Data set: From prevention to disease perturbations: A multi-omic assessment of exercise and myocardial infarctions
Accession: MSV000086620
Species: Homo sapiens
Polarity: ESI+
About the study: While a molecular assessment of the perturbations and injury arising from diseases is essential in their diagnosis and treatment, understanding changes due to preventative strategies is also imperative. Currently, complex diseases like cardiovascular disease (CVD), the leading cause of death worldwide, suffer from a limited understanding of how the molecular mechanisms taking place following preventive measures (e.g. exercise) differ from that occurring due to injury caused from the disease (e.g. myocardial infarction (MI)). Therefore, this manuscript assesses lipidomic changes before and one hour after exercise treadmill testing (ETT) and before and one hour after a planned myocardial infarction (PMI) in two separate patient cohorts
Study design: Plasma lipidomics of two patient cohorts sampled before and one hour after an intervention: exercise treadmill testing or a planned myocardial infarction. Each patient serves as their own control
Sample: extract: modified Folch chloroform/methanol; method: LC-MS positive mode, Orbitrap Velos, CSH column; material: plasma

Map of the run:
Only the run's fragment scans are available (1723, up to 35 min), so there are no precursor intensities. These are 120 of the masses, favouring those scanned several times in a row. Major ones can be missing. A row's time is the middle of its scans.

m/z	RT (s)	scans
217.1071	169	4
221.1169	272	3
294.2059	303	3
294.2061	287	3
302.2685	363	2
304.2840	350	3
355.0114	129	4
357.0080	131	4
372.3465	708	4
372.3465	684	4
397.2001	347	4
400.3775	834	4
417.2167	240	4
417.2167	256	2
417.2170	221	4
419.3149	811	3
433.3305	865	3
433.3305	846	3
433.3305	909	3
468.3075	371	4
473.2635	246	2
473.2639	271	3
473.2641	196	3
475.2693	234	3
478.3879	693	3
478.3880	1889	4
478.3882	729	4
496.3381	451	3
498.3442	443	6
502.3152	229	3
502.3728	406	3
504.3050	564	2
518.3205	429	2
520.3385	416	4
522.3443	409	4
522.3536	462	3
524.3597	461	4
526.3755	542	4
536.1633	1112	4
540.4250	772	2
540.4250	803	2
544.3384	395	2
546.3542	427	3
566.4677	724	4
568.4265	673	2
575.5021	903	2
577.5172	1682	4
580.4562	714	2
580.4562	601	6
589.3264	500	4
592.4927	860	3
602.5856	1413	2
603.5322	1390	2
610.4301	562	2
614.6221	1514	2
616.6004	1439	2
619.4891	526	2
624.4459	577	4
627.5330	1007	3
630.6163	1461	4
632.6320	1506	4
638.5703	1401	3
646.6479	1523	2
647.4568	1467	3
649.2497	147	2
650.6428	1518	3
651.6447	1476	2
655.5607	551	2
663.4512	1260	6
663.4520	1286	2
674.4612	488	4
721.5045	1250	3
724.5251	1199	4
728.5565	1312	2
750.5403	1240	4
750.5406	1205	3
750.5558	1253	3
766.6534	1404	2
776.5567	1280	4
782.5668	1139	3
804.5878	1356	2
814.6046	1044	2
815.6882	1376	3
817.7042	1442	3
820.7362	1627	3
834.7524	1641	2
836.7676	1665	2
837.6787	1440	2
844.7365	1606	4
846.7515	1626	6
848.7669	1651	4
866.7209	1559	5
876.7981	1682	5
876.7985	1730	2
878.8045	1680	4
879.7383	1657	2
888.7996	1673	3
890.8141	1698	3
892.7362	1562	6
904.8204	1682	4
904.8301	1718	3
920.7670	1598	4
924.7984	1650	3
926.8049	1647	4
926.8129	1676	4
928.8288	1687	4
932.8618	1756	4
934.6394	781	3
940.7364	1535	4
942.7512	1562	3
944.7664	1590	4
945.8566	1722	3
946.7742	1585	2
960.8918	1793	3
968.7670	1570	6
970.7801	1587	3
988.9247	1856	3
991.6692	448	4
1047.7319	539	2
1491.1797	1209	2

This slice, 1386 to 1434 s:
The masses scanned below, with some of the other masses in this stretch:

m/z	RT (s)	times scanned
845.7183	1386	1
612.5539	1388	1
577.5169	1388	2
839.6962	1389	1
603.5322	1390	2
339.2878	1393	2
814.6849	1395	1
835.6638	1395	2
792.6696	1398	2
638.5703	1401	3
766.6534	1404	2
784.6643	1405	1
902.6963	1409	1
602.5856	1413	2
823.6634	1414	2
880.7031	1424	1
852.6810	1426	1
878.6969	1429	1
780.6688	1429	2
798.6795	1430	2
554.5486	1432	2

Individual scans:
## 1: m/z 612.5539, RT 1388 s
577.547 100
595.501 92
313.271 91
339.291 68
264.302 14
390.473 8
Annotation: Tentative composition C37H74NO5+. A better scan would help confirm this.

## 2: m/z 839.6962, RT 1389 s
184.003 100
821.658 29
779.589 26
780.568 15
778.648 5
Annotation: Tentative composition C49H96N2O6P+. A better scan would help confirm this.

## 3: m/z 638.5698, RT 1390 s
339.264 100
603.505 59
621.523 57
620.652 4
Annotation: Tentative composition C39H76NO5+. A better scan would help confirm this. Some main peaks are unassigned, so the spectrum may be mixed.

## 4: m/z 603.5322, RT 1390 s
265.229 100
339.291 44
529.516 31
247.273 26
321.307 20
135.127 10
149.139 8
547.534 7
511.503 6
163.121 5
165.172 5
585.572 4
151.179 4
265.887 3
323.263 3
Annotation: Tentative composition C39H71O4+.

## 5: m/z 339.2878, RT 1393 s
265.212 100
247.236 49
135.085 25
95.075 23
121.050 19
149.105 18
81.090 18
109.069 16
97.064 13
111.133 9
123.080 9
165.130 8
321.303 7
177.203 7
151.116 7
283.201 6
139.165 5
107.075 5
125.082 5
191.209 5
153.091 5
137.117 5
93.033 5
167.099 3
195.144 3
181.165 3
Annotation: Composition C21H39O3+; not identified further. A better scan would help confirm this. Some main peaks are unassigned, so the spectrum may be mixed.

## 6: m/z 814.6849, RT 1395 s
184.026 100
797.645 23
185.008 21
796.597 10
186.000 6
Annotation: Tentative composition C47H94N2O6P+. The selected precursor is its M+1 isotope peak.

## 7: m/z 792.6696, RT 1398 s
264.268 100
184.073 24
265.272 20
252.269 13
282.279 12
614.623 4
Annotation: Tentatively the lipid HexCer 42:2;O2 (C48H91NO8, [M+H-H2O]+).
Fragment ions:
m/z 252.269 C17H34N+
m/z 264.268 C18H34N+
m/z 282.279 C18H36NO+

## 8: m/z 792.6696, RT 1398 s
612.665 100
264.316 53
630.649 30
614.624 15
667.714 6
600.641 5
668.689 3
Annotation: Composition C48H90NO7+; not identified further. A better scan would help confirm this.

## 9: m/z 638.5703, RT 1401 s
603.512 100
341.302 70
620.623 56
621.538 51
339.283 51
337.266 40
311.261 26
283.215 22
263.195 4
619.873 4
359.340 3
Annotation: Composition C39H76NO5+; not identified further. Some main peaks are unassigned, so the spectrum may be mixed.

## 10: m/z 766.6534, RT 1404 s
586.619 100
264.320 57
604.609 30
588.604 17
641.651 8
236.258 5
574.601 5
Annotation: Composition C46H88NO7+; not identified further. A better scan would help confirm this.

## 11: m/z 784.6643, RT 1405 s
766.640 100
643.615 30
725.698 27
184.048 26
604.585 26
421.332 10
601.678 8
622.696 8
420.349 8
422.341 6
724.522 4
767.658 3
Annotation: Tentative composition C46H90NO8+. Some main peaks are unassigned, so the spectrum may be mixed.

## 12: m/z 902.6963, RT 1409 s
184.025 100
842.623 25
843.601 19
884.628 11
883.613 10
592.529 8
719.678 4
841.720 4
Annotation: Tentative composition C52H98NNaO7P+. This ion alone may not settle the call.

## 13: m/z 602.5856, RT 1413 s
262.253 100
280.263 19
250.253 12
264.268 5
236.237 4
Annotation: Composition C40H76NO2+; not identified further.
Fragment ions:
m/z 236.237 C16H30N+
m/z 250.253 C17H32N+
m/z 262.253 C18H32N+
m/z 264.268 C18H34N+
m/z 280.263 C18H34NO+

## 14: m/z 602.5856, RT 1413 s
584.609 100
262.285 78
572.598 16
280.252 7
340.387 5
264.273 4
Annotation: Tentative composition C40H76NO2+. A better scan would help confirm this. Some main peaks are unassigned, so the spectrum may be mixed.

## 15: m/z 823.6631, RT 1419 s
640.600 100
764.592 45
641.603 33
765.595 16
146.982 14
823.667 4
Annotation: C46H93N2NaO6P+; most likely C46H93N2O6P as [M+Na]+. No structure assigned. Class: Sphingolipids.
Fragment ions:
m/z 146.982 C2H5NaO4P+
m/z 764.592 C43H84NNaO6P+
m/z 823.667 C46H93N2NaO6P+ precursor

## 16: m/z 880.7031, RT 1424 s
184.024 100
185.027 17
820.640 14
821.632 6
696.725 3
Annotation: Tentative composition C52H97NO7P+. The selected precursor is its M+2 isotope peak.

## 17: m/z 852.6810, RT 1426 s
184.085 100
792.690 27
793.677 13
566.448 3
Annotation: Tentative composition C50H95NO7P+. A better scan would help confirm this.

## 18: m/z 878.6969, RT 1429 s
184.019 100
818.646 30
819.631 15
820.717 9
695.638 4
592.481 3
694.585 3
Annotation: Tentative composition C52H97NO7P+. A better scan would help confirm this. Some main peaks are unassigned, so the spectrum may be mixed.

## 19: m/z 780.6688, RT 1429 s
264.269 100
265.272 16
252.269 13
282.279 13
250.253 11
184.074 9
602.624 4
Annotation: C47H90NO7+; most likely C47H91NO8 as [M+H-H2O]+. No structure assigned. Class: Sphingolipids.
Fragment ions:
m/z 250.253 C17H32N+
m/z 252.269 C17H34N+
m/z 264.269 C18H34N+
m/z 282.279 C18H36NO+
m/z 602.624 C41H80NO+

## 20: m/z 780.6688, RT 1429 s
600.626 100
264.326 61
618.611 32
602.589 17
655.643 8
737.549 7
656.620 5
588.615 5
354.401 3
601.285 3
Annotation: Composition C47H90NO7+; not identified further. A better scan would help confirm this.

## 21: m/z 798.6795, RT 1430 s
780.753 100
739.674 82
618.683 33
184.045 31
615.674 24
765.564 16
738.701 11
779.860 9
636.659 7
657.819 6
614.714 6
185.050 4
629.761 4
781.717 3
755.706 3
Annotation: Composition C47H92NO8+; not identified further. A better scan would help confirm this.

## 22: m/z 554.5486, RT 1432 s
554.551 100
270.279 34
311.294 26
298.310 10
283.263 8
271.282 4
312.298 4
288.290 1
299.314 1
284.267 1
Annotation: Tentative composition C35H72NO3+. A better scan would help confirm this.
Fragment ions:
m/z 270.279 C17H36NO+
m/z 283.263 C18H35O2+
m/z 288.290 C17H38NO2+
m/z 298.310 C19H40NO+
m/z 311.294 C20H39O2+
m/z 554.551 C35H72NO3+ precursor

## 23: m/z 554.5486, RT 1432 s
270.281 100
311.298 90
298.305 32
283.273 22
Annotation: Tentative composition C35H72NO3+. A better scan would help confirm this.

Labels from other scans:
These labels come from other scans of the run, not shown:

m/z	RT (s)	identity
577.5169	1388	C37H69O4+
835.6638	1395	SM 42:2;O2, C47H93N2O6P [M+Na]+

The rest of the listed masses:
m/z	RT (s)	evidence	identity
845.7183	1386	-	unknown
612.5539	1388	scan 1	tentatively C37H74NO5+
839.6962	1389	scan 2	tentatively C49H96N2O6P+
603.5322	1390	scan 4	tentatively C39H71O4+
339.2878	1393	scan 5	probably C21H39O3+ (the spectrum may be mixed)
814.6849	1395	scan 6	perhaps an isotope peak of C47H94N2O6P+
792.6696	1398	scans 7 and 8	tentatively HexCer 42:2;O2, C48H91NO8 [M+H-H2O]+
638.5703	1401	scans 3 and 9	tentatively C39H76NO5+ (the spectrum may be mixed)
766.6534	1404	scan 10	probably C46H88NO7+
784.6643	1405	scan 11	tentatively C46H90NO8+ (the spectrum may be mixed)
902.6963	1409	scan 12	tentatively C52H98NNaO7P+
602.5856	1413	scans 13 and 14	C40H76NO2+
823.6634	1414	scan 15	probably C46H93N2O6P [M+Na]+
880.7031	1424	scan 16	perhaps an isotope peak of C52H97NO7P+
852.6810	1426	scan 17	tentatively C50H95NO7P+
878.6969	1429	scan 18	tentatively C52H97NO7P+ (the spectrum may be mixed)
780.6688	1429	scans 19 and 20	probably C47H91NO8 [M+H-H2O]+
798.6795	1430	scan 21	probably C47H92NO8+
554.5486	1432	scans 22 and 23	tentatively C35H72NO3+